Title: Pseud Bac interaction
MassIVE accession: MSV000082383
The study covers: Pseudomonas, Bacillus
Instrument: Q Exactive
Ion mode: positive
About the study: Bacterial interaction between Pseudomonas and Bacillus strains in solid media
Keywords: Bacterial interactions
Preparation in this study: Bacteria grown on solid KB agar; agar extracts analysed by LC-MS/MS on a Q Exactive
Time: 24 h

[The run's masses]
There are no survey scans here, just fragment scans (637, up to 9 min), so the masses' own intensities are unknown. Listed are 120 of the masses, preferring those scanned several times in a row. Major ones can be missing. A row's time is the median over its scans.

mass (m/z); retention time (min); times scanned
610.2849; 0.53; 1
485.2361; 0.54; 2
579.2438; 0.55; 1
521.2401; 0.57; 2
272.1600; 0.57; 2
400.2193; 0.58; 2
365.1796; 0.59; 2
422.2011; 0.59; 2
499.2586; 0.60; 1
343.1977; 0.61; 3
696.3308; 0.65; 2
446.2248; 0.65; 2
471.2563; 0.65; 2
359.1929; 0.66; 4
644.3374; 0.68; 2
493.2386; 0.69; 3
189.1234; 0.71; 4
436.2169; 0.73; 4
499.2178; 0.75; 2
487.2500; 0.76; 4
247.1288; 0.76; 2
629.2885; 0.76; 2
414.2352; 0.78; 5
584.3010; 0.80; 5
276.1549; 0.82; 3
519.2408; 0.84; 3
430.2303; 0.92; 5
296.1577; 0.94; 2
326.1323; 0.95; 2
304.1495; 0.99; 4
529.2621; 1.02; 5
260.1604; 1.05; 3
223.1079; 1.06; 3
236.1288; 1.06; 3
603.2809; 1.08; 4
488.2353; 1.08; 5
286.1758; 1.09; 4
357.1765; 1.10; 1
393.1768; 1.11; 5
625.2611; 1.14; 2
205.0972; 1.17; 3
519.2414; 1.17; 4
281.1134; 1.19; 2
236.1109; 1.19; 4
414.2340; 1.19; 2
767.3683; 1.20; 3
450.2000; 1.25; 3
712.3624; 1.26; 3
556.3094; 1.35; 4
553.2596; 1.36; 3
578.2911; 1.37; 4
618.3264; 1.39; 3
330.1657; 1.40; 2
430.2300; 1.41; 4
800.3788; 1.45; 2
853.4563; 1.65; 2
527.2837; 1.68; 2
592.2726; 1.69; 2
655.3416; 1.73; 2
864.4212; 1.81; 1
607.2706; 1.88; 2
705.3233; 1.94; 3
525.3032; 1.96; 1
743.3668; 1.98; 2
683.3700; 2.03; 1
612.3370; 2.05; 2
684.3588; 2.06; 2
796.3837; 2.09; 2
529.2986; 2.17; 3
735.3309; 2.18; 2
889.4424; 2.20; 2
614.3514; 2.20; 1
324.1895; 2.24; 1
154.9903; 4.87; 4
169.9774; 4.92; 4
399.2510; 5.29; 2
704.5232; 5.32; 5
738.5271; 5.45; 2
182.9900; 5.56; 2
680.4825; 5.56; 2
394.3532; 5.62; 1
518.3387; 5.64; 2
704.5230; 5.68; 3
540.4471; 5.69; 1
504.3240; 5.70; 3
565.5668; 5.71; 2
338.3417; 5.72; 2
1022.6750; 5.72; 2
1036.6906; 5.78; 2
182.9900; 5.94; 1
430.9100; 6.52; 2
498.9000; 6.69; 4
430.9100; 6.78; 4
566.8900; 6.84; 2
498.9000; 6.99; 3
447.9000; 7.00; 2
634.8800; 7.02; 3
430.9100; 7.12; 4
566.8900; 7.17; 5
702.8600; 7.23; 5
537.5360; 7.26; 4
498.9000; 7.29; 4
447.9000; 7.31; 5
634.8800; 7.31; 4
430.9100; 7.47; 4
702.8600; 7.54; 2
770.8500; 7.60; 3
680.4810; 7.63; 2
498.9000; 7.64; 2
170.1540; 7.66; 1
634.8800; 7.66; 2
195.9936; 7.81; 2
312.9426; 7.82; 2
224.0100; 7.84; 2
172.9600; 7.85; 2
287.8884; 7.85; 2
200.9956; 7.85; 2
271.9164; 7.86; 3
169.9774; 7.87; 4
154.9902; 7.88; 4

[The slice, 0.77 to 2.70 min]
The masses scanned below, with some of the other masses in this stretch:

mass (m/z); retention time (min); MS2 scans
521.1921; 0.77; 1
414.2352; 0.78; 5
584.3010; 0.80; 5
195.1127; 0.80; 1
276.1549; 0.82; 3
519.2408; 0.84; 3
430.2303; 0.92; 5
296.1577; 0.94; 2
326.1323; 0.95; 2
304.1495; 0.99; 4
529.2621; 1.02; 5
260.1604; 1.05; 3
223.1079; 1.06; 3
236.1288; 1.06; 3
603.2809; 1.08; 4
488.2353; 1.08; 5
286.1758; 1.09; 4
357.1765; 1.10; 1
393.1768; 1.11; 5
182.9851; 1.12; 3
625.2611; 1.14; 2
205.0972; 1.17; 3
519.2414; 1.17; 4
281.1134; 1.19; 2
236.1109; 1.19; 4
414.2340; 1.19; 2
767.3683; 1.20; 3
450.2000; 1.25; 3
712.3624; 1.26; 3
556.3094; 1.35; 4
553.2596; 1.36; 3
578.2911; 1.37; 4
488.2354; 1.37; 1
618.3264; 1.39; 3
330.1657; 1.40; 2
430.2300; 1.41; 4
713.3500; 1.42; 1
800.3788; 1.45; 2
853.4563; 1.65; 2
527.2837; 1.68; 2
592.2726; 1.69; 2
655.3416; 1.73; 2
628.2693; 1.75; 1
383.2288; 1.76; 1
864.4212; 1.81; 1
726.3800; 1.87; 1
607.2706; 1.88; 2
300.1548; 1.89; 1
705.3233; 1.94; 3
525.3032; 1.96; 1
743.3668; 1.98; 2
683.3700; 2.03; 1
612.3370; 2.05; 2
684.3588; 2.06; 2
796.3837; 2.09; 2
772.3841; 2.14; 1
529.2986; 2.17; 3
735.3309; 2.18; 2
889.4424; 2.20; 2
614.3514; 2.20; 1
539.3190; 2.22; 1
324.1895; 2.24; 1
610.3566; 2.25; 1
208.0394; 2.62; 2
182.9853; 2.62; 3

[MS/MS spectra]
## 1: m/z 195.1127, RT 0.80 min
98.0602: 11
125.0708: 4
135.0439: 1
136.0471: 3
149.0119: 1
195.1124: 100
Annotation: The ion is C10H15N2O2+. (p = 0.93).
Peaks: 98.0602 = C5H8NO+ loss of C5H7NO; 125.0708 = C6H9N2O+ loss of C4H6O; 135.0439 = C8H7O2+ loss of C2H8N2; 195.1124 = C10H15N2O2+ precursor

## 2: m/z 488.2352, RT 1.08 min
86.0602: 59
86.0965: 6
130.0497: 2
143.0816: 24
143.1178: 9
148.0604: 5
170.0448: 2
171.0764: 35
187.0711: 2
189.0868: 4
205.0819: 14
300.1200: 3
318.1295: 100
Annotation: [M+H]+ of C20H33N5O9; a weak lead is CC(C)CC(NC(=O)CN)C(=O)N1CC(O)CC1C(=O)NCC(=O)NC(CCC(=O)O)C(=O)O or something close to it. (p = 0.52). Class: Carboxylic acids and derivatives.
Ranked candidates for C20H33N5O9 [M+H]+: CC(C)CC(NC(=O)CN)C(=O)N1CC(O)CC1C(=O)NCC(=O)NC(CCC(=O)O)C(=O)O (41%); CCC(C)C(NC(=O)CN)C(=O)N1CC(O)CC1C(=O)NCC(=O)NC(CCC(=O)O)C(=O)O (in silico) (4%); other (55%)
Peaks: 86.0602 = C4H8NO+; 86.0965 = C5H12N+; 143.0816 = C6H11N2O2+; 143.1178 = C7H15N2O+; 148.0604 = C5H10NO4+; 171.0764 = C7H11N2O3+; 205.0819 = C7H13N2O5+; 318.1295 = C12H20N3O7+

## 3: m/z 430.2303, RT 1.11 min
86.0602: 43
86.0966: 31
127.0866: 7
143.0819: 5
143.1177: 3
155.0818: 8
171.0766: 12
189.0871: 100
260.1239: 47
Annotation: Ion C18H32N5O7+, likely [M+H]+ of C18H31N5O7; structure open. (p = 0.73).
Ranked candidates for C18H31N5O7 [M+H]+: CC(C)CC(NC(=O)C1CCCN1C(=O)CN)C(=O)NCC(=O)NC(CO)C(=O)O (7%); CCC(C)C(NC(=O)C1CCCN1C(=O)CN)C(=O)NCC(=O)NC(CO)C(=O)O (4%); other (89%)
Peaks: 86.0602 = C4H8NO+; 86.0966 = C5H12N+; 127.0866 = C6H11N2O+; 143.0819 = C6H11N2O2+; 155.0818 = C7H11N2O2+; 171.0766 = C7H11N2O3+; 189.0871 = C7H13N2O4+; 260.1239 = C10H18N3O5+

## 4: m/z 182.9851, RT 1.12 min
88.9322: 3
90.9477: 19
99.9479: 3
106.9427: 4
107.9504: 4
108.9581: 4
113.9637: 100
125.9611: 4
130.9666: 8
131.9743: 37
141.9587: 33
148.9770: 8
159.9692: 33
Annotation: Likely inorganic or metal-containing ion. (p = 0.80)

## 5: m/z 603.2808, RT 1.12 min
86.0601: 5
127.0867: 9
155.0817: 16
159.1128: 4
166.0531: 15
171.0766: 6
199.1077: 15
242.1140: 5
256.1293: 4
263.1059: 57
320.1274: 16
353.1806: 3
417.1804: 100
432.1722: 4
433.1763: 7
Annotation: Ion C25H43N6O9S+, likely [M+H]+ of C25H42N6O9S; structure open. (p = 0.75).
Peaks: 86.0601 = C4H8NO+; 127.0867 = C6H11N2O+; 155.0817 = C7H11N2O2+; 159.1128 = C7H15N2O2+; 166.0531 = C5H12NO3S+; 171.0766 = C7H11N2O3+; 199.1077 = C9H15N2O3+; 242.1140 = C10H16N3O4+; 417.1804 = C17H29N4O6S+; 432.1722 = C16H26N5O9+; 433.1763 = C17H29N4O7S+

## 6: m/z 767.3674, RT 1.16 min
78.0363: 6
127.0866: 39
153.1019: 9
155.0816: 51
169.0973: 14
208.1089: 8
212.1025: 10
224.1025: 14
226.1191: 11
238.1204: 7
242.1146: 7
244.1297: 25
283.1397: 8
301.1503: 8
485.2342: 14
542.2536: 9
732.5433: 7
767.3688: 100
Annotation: Ion formula probably C32H51N10O12+. This scan alone may not settle the call. (p = 0.70).
Peaks: 127.0866 = C6H11N2O+; 153.1019 = C8H13N2O+; 155.0816 = C7H11N2O2+; 169.0973 = C8H13N2O2+; 208.1089 = C10H14N3O2+; 212.1025 = C9H14N3O3+; 224.1025 = C10H14N3O3+; 226.1191 = C10H16N3O3+; 767.3688 = C32H51N10O12+ precursor

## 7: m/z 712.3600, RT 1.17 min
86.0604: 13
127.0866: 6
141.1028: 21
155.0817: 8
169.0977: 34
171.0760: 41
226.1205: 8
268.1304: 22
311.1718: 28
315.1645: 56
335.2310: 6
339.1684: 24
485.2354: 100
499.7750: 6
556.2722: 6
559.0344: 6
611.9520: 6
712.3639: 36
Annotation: By mass alone: 171.0760 C7H11N2O3+, 169.0977 C8H13N2O2+, 155.0817 C7H11N2O2+, 141.1028 C7H13N2O+, 127.0866 C6H11N2O+, 86.0604 C4H8NO+.

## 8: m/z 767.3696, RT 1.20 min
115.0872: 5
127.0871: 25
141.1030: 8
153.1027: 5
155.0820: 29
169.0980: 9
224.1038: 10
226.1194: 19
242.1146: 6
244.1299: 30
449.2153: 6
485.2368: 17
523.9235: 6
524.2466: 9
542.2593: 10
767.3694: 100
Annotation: Ion formula probably C32H51N10O12+. (p = 0.71).
Ranked candidates for C32H50N10O12 [M+H]+: CC(NC(=O)C1CCCN1C(=O)CN)C(=O)NCC(=O)N1CCCC1C(=O)NC(CO)C(=O)NCC(=O)N1CCCC1C(=O)NC(C)C(=O)NCC(=O)O (in silico) (12%); other (88%)
Peaks: 115.0872 = C5H11N2O+; 127.0871 = C6H11N2O+; 141.1030 = C7H13N2O+; 153.1027 = C8H13N2O+; 155.0820 = C7H11N2O2+; 169.0980 = C8H13N2O2+; 224.1038 = C10H14N3O3+; 226.1194 = C10H16N3O3+; 767.3694 = C32H51N10O12+ precursor

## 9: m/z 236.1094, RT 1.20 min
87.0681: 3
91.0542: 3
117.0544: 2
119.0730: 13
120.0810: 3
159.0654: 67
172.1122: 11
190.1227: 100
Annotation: By mass alone: 172.1122 C12H14N+.

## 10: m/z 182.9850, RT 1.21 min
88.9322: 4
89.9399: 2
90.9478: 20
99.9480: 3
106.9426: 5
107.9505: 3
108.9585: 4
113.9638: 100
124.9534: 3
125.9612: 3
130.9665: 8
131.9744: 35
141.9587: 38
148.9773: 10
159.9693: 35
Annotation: Likely inorganic or metal-containing ion. (p = 0.80)

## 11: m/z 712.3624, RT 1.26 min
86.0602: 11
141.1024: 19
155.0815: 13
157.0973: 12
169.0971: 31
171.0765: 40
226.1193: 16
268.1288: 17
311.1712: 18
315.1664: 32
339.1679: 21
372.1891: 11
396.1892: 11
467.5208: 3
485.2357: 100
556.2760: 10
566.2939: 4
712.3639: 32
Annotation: By mass alone: 171.0765 C7H11N2O3+, 169.0971 C8H13N2O2+, 157.0973 C7H13N2O2+, 155.0815 C7H11N2O2+, 141.1024 C7H13N2O+, 86.0602 C4H8NO+.

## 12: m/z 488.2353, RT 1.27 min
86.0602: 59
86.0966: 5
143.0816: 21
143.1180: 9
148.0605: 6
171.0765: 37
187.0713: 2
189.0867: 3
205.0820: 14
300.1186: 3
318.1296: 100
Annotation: [M+H]+ of C20H33N5O9; a weak lead is CC(C)CC(NC(=O)CN)C(=O)N1CC(O)CC1C(=O)NCC(=O)NC(CCC(=O)O)C(=O)O or something close to it. (p = 0.52).
Ranked candidates for C20H33N5O9 [M+H]+: CC(C)CC(NC(=O)CN)C(=O)N1CC(O)CC1C(=O)NCC(=O)NC(CCC(=O)O)C(=O)O (41%); CCC(C)C(NC(=O)CN)C(=O)N1CC(O)CC1C(=O)NCC(=O)NC(CCC(=O)O)C(=O)O (in silico) (4%); other (55%)
Peaks: 86.0602 = C4H8NO+; 86.0966 = C5H12N+; 143.0816 = C6H11N2O2+; 143.1180 = C7H15N2O+; 148.0605 = C5H10NO4+; 171.0765 = C7H11N2O3+; 205.0820 = C7H13N2O5+; 318.1296 = C12H20N3O7+

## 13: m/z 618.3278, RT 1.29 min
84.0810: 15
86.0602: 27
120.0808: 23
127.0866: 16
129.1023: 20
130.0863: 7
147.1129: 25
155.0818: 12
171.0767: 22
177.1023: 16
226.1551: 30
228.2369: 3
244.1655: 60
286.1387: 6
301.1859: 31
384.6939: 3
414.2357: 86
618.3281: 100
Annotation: [M+H]+ of C29H43N7O8; probably NCCCCC(NC(=O)C1CCCN1C(=O)CNC(=O)C1CC(O)CN1C(=O)C(Cc1ccccc1)NC(=O)CN)C(=O)O or a near isomer. (p = 0.75).
Peaks: 84.0810 = C5H10N+; 86.0602 = C4H8NO+; 120.0808 = C8H10N+; 127.0866 = C6H11N2O+; 129.1023 = C6H13N2O+; 130.0863 = C6H12NO2+; 147.1129 = C6H15N2O2+; 155.0818 = C7H11N2O2+; 171.0767 = C7H11N2O3+; 177.1023 = C10H13N2O+; 226.1551 = C11H20N3O2+; 244.1655 = C11H22N3O3+; 414.2357 = C18H32N5O6+; 618.3281 = C29H44N7O8+ precursor

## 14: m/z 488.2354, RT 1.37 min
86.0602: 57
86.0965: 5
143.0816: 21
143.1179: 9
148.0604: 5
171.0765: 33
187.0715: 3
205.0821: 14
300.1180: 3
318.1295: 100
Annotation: [M+H]+ of C20H33N5O9; a weak lead is CC(C)CC(NC(=O)CN)C(=O)N1CC(O)CC1C(=O)NCC(=O)NC(CCC(=O)O)C(=O)O or something close to it. (p = 0.52).
Ranked candidates for C20H33N5O9 [M+H]+: CC(C)CC(NC(=O)CN)C(=O)N1CC(O)CC1C(=O)NCC(=O)NC(CCC(=O)O)C(=O)O (41%); CCC(C)C(NC(=O)CN)C(=O)N1CC(O)CC1C(=O)NCC(=O)NC(CCC(=O)O)C(=O)O (in silico) (4%); other (55%)
Peaks: 86.0602 = C4H8NO+; 86.0965 = C5H12N+; 143.0816 = C6H11N2O2+; 143.1179 = C7H15N2O+; 148.0604 = C5H10NO4+; 171.0765 = C7H11N2O3+; 205.0821 = C7H13N2O5+; 318.1295 = C12H20N3O7+

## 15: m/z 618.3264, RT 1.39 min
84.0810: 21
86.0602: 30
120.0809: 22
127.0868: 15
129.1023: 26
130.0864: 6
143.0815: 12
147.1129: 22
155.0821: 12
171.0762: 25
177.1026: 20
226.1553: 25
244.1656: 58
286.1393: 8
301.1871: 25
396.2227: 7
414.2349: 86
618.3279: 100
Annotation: [M+H]+ of C29H43N7O8; probably NCCCCC(NC(=O)C1CCCN1C(=O)CNC(=O)C1CC(O)CN1C(=O)C(Cc1ccccc1)NC(=O)CN)C(=O)O or a near isomer. (p = 0.75).
Peaks: 84.0810 = C5H10N+; 86.0602 = C4H8NO+; 120.0809 = C8H10N+; 127.0868 = C6H11N2O+; 129.1023 = C6H13N2O+; 130.0864 = C6H12NO2+; 143.0815 = C6H11N2O2+; 147.1129 = C6H15N2O2+; 155.0821 = C7H11N2O2+; 171.0762 = C7H11N2O3+; 177.1026 = C10H13N2O+; 226.1553 = C11H20N3O2+; 244.1656 = C11H22N3O3+; 286.1393 = C12H20N3O5+; 301.1871 = C13H25N4O4+; 396.2227 = C18H30N5O5+; 414.2349 = C18H32N5O6+; 618.3279 = C29H44N7O8+ precursor

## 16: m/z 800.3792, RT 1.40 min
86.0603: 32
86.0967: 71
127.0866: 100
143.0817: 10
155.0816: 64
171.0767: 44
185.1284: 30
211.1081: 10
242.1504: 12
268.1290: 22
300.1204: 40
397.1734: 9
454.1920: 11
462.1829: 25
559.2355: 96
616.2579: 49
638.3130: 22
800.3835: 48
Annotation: Ion C33H54N9O14+, likely [M+H]+ of C33H53N9O14; structure open. (p = 0.77).
Peaks: 86.0603 = C4H8NO+; 86.0967 = C5H12N+; 127.0866 = C6H11N2O+; 143.0817 = C6H11N2O2+; 155.0816 = C7H11N2O2+; 171.0767 = C7H11N2O3+; 185.1284 = C9H17N2O2+; 211.1081 = C10H15N2O3+; 242.1504 = C11H20N3O3+; 268.1290 = C12H18N3O4+; 559.2355 = C22H35N6O11+; 800.3835 = C33H54N9O14+ precursor

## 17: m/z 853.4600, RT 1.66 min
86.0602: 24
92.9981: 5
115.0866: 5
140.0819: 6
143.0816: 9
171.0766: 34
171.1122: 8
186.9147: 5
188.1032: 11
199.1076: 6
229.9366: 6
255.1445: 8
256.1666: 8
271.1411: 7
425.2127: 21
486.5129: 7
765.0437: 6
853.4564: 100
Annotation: By mass alone: 171.0766 C7H11N2O3+, 143.0816 C6H11N2O2+, 140.0819 C6H10N3O+, 115.0866 C5H11N2O+, 86.0602 C4H8NO+.

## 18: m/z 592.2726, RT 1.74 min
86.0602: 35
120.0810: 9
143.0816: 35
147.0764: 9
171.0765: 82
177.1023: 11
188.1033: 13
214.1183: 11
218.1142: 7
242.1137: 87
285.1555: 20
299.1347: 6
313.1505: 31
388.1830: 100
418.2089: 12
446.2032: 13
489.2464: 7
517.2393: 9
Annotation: Ion C26H38N7O9+, likely [M+H]+ of C26H37N7O9; structure open. (p = 0.82).
Ranked candidates for C26H37N7O9 [M+H]+: CC(NC(=O)CNC(=O)C1CC(O)CN1C(=O)C(Cc1ccccc1)NC(=O)CN)C(=O)NC(C)C(=O)NCC(=O)O (in silico) (15%); other (85%)
Peaks: 86.0602 = C4H8NO+; 120.0810 = C8H10N+; 143.0816 = C6H11N2O2+; 147.0764 = C5H11N2O3+; 171.0765 = C7H11N2O3+; 177.1023 = C10H13N2O+; 188.1033 = C7H14N3O3+; 214.1183 = C9H16N3O3+; 242.1137 = C10H16N3O4+; 388.1830 = C15H26N5O7+; 446.2032 = C21H28N5O6+; 489.2464 = C23H33N6O6+; 517.2393 = C24H33N6O7+ loss of C2H5NO2

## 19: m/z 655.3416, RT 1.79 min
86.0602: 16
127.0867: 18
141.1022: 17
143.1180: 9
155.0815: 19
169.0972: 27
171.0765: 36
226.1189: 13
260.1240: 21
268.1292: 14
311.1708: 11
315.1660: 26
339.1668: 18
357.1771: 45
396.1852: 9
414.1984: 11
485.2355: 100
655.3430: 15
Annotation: Ion C28H47N8O10+, likely [M+H]+ of C28H46N8O10; structure open. (p = 0.80).
Peaks: 86.0602 = C4H8NO+; 127.0867 = C6H11N2O+; 141.1022 = C7H13N2O+; 143.1180 = C7H15N2O+; 155.0815 = C7H11N2O2+; 169.0972 = C8H13N2O2+; 171.0765 = C7H11N2O3+; 226.1189 = C10H16N3O3+; 260.1240 = C10H18N3O5+; 268.1292 = C12H18N3O4+; 414.1984 = C17H28N5O7+; 485.2355 = C20H33N6O8+; 655.3430 = C28H47N8O10+ precursor

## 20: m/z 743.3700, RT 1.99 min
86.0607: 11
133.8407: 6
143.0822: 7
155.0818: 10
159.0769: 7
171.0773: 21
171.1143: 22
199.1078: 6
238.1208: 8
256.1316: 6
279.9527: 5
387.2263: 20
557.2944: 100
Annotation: By mass alone: 159.0769 C6H11N2O3+, 155.0818 C7H11N2O2+, 86.0607 C4H8NO+.

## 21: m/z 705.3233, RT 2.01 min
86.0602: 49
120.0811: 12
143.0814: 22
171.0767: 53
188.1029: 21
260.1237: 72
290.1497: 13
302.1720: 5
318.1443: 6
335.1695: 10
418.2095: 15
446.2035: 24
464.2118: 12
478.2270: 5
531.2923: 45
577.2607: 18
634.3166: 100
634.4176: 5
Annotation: Ion C31H45N8O11+, likely [M+H]+ of C31H44N8O11; structure open. This scan alone may not settle the call. (p = 0.75).
Peaks: 86.0602 = C4H8NO+; 120.0811 = C8H10N+; 143.0814 = C6H11N2O2+; 171.0767 = C7H11N2O3+; 188.1029 = C7H14N3O3+; 260.1237 = C10H18N3O5+; 290.1497 = C15H20N3O3+; 318.1443 = C16H20N3O4+; 335.1695 = C15H27O8+; 418.2095 = C20H28N5O5+; 577.2607 = C26H37N6O9+

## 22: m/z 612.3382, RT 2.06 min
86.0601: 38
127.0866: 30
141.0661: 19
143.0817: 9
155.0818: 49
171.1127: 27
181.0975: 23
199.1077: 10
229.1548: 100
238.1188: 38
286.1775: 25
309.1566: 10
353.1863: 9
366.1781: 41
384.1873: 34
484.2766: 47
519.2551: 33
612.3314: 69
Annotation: By mass alone: 155.0818 C7H11N2O2+, 143.0817 C6H11N2O2+, 141.0661 C6H9N2O2+, 127.0866 C6H11N2O+, 86.0601 C4H8NO+.

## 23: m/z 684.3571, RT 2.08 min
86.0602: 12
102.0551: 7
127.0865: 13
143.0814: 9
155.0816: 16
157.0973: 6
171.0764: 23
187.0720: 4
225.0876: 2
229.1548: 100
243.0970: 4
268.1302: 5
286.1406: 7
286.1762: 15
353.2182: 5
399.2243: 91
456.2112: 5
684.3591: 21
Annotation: By mass alone: 171.0764 C7H11N2O3+, 157.0973 C7H13N2O2+, 155.0816 C7H11N2O2+, 143.0814 C6H11N2O2+, 127.0865 C6H11N2O+, 102.0551 C4H8NO2+, 86.0602 C4H8NO+. Ranked ion formulas (unconfirmed): C30H50N7O11+ 0.13.

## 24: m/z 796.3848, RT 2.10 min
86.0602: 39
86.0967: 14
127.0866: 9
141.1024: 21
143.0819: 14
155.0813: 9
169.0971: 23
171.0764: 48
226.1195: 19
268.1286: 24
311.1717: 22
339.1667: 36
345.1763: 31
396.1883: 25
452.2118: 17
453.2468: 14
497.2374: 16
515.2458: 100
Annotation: Ion formula probably C34H54N9O13+. (p = 0.67).
Peaks: 86.0602 = C4H8NO+; 86.0967 = C5H12N+; 127.0866 = C6H11N2O+; 141.1024 = C7H13N2O+; 143.0819 = C6H11N2O2+; 155.0813 = C7H11N2O2+; 169.0971 = C8H13N2O2+; 171.0764 = C7H11N2O3+; 226.1195 = C10H16N3O3+; 268.1286 = C12H18N3O4+

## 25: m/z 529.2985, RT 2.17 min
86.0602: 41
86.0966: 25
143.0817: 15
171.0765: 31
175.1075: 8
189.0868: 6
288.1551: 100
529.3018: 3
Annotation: Ion formula probably C23H41N6O8+. (p = 0.73).
Peaks: 86.0602 = C4H8NO+; 86.0966 = C5H12N+; 143.0817 = C6H11N2O2+; 171.0765 = C7H11N2O3+; 175.1075 = C7H15N2O3+; 189.0868 = C7H13N2O4+; 288.1551 = C12H22N3O5+; 529.3018 = C23H41N6O8+ precursor

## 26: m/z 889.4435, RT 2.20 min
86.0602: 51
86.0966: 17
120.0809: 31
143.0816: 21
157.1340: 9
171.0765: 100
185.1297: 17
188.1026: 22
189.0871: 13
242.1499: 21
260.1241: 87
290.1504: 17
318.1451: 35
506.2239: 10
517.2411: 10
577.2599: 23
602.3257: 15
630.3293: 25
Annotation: Ion formula probably C40H61N10O13+. (p = 0.56).
Peaks: 86.0602 = C4H8NO+; 86.0966 = C5H12N+; 120.0809 = C8H10N+; 143.0816 = C6H11N2O2+; 157.1340 = C8H17N2O+; 171.0765 = C7H11N2O3+; 188.1026 = C7H14N3O3+; 189.0871 = C7H13N2O4+; 242.1499 = C11H20N3O3+; 260.1241 = C10H18N3O5+; 290.1504 = C15H20N3O3+

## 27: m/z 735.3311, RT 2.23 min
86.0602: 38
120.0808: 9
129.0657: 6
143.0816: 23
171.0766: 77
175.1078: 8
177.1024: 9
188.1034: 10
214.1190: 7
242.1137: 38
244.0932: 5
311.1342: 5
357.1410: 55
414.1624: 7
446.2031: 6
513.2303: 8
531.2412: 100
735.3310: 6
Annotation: Ion C32H47N8O12+, likely [M+H]+ of C32H46N8O12; structure open. (p = 0.81).
Ranked candidates for C32H46N8O12 [M+H]+: CC(NC(=O)CNC(=O)C1CC(O)CN1C(=O)C(Cc1ccccc1)NC(=O)CN)C(=O)NC(CC(=O)O)C(=O)NCC(=O)NC(C(=O)O)C(C)C (in silico) (14%); other (86%)
Peaks: 86.0602 = C4H8NO+; 120.0808 = C8H10N+; 129.0657 = C5H9N2O2+; 143.0816 = C6H11N2O2+; 171.0766 = C7H11N2O3+; 175.1078 = C7H15N2O3+; 177.1024 = C10H13N2O+; 188.1034 = C7H14N3O3+; 214.1190 = C9H16N3O3+; 242.1137 = C10H16N3O4+; 513.2303 = C21H33N6O9+; 531.2412 = C21H35N6O10+; 735.3310 = C32H47N8O12+ precursor

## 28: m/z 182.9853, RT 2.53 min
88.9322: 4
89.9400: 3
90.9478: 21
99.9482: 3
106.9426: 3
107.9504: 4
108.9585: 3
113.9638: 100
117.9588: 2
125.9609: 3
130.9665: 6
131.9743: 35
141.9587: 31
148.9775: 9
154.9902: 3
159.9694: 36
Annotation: Likely inorganic or metal-containing ion. (p = 0.80)

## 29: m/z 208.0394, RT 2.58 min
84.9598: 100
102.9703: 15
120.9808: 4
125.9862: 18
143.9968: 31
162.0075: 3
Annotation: Reads as calcium adduct ion (CaC7H10N3O2+). (p = 0.80)

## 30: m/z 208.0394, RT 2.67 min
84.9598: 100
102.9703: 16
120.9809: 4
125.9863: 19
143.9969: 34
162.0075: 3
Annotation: Reads as calcium adduct ion (CaC7H10N3O2+). (p = 0.80)

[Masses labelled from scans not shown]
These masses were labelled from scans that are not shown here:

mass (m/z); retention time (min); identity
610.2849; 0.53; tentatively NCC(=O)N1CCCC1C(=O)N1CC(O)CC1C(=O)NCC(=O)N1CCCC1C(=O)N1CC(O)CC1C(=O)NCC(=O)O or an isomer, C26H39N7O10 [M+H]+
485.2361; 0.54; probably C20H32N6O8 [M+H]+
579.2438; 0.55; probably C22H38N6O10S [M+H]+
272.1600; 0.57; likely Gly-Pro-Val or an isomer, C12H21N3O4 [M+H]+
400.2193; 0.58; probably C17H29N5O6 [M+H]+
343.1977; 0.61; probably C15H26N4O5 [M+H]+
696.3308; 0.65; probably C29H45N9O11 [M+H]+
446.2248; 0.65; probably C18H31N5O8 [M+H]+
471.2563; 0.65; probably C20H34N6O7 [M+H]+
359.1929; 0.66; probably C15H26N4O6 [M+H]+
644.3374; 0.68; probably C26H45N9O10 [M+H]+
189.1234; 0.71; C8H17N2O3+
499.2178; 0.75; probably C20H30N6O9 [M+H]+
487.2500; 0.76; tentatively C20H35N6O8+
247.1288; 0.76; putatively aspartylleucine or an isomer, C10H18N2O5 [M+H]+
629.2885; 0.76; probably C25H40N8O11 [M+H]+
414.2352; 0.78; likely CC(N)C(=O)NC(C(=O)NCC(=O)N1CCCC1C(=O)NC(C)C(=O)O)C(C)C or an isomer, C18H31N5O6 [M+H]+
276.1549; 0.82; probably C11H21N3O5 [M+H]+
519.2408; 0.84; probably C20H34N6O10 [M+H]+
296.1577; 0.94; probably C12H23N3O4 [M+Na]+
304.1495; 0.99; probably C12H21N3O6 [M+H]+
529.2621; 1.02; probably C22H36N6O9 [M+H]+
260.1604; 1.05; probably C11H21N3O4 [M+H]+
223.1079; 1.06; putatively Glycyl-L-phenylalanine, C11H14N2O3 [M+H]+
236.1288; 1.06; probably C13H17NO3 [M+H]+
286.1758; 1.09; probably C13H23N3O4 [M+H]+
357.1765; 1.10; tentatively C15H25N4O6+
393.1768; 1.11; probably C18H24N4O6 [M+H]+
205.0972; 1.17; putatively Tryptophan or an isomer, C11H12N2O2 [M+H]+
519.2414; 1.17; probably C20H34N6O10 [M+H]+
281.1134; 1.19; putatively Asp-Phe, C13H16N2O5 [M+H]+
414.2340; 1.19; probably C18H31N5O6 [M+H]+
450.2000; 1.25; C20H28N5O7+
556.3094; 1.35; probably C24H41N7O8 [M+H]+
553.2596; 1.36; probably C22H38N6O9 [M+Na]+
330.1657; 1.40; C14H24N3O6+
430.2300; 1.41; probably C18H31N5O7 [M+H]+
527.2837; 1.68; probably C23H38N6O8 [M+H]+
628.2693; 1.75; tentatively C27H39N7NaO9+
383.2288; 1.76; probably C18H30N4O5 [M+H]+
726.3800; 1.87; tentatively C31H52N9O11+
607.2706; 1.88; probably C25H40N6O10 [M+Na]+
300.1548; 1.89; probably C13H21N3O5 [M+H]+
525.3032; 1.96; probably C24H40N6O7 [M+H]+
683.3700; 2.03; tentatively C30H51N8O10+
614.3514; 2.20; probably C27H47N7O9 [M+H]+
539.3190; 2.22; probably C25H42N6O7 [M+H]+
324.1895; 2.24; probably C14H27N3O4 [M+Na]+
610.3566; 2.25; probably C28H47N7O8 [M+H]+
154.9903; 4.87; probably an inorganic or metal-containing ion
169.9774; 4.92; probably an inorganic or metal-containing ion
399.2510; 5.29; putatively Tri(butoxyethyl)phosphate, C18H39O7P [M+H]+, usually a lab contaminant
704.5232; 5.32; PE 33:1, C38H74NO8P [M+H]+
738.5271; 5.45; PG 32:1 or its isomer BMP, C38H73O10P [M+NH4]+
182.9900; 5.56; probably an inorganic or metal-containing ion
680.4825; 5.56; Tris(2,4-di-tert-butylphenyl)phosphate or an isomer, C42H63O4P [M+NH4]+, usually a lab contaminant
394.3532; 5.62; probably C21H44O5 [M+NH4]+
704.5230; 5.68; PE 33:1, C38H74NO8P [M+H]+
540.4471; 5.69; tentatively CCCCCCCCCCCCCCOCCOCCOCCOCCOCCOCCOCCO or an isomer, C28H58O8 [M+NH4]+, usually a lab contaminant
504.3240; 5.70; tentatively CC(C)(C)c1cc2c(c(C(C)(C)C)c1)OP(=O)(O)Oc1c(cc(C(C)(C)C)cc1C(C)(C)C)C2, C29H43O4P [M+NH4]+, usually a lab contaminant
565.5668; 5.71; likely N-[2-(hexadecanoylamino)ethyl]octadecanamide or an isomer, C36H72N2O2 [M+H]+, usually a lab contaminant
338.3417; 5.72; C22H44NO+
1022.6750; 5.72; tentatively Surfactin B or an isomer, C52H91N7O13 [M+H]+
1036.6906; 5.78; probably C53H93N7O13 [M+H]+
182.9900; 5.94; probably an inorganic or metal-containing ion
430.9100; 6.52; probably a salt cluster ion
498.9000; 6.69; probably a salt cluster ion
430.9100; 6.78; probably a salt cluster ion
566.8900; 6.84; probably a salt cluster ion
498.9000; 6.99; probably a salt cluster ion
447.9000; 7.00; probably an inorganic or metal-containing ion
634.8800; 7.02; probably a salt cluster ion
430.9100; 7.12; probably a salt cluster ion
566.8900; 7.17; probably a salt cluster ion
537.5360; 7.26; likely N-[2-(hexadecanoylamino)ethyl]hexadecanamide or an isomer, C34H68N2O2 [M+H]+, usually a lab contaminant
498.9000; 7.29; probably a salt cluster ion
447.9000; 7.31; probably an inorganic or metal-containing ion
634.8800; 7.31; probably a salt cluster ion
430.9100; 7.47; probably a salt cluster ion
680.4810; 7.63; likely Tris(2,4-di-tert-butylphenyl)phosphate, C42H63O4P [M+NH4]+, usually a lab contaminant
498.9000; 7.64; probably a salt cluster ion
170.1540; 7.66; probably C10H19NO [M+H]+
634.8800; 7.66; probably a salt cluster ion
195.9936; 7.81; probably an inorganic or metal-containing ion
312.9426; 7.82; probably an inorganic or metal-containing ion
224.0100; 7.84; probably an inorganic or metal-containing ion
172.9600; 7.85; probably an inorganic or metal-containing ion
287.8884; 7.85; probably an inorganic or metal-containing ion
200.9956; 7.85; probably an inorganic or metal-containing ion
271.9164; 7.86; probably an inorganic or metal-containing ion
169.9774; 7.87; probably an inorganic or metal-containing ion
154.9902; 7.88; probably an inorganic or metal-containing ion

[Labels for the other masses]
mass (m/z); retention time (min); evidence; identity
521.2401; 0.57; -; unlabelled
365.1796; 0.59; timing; probably [M+Na]+ of the molecule that gives 343.1977 (C15H26N4O5)
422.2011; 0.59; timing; probably [M+Na]+ of the molecule that gives 400.2193 (C17H29N5O6)
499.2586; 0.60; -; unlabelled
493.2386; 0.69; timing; probably [M+Na]+ of the molecule that gives 471.2563 (C20H34N6O7)
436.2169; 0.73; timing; probably [M+Na]+ of the molecule that gives 414.2352 (C18H31N5O6)
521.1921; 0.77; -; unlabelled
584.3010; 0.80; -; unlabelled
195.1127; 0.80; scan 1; C10H15N2O2+
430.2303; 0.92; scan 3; probably C18H31N5O7 [M+H]+
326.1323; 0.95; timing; probably [M+Na]+ of the molecule that gives 304.1495 (C12H21N3O6)
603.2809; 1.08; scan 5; probably C25H42N6O9S [M+H]+
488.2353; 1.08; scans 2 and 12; tentatively CC(C)CC(NC(=O)CN)C(=O)N1CC(O)CC1C(=O)NCC(=O)NC(CCC(=O)O)C(=O)O or an isomer, C20H33N5O9 [M+H]+
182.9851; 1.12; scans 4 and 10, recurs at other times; probably an inorganic or metal-containing ion (perhaps background, or a peak's tail)
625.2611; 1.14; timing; probably [M+Na]+ of the molecule that gives 603.2809 (C25H42N6O9S)
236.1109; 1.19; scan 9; unlabelled
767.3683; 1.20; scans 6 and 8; tentatively C32H51N10O12+
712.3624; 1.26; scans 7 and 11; unlabelled
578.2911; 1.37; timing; probably [M+Na]+ of the molecule that gives 556.3094 (C24H41N7O8)
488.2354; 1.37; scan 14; tentatively CC(C)CC(NC(=O)CN)C(=O)N1CC(O)CC1C(=O)NCC(=O)NC(CCC(=O)O)C(=O)O or an isomer, C20H33N5O9 [M+H]+
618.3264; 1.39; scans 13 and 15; likely NCCCCC(NC(=O)C1CCCN1C(=O)CNC(=O)C1CC(O)CN1C(=O)C(Cc1ccccc1)NC(=O)CN)C(=O)O or an isomer, C29H43N7O8 [M+H]+
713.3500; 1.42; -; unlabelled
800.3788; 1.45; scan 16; probably C33H53N9O14 [M+H]+
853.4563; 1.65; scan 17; unlabelled
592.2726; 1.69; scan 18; probably C26H37N7O9 [M+H]+
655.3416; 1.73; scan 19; probably C28H46N8O10 [M+H]+
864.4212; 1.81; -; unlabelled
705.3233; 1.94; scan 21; probably C31H44N8O11 [M+H]+
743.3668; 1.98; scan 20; unlabelled
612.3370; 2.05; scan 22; unlabelled
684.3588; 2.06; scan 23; unlabelled
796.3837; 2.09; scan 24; tentatively C34H54N9O13+
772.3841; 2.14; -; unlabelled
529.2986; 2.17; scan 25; tentatively C23H41N6O8+
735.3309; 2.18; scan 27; probably C32H46N8O12 [M+H]+
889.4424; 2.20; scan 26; tentatively C40H61N10O13+
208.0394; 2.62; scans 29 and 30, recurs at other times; probably a calcium adduct ion (perhaps background, or a peak's tail)
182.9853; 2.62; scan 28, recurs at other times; probably an inorganic or metal-containing ion (perhaps background, or a peak's tail)
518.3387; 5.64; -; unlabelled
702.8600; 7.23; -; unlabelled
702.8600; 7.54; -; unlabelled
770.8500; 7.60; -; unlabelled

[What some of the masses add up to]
- At 0.58 min, 2 masses probably come from one molecule, C17H29N5O6: 400.2193 [M+H]+ and 422.2011 [M+Na]+.
- At 0.61 min, 2 masses probably come from one molecule, C15H26N4O5: 343.1977 [M+H]+ and 365.1796 [M+Na]+.
- At 0.65 min, 2 masses probably come from one molecule, C20H34N6O7: 471.2563 [M+H]+ and 493.2386 [M+Na]+.
- At 0.78 min, 2 masses probably come from one molecule, likely CC(N)C(=O)NC(C(=O)NCC(=O)N1CCCC1C(=O)NC(C)C(=O)O)C(C)C or an isomer (C18H31N5O6): 414.2352 [M+H]+ and 436.2169 [M+Na]+.
- At 0.99 min, 2 masses probably come from one molecule, C12H21N3O6: 304.1495 [M+H]+ and 326.1323 [M+Na]+.
- At 1.08 min, 2 masses probably come from one molecule, C25H42N6O9S: 603.2809 [M+H]+ and 625.2611 [M+Na]+.
- At 1.35 min, 2 masses probably come from one molecule, C24H41N7O8: 556.3094 [M+H]+ and 578.2911 [M+Na]+.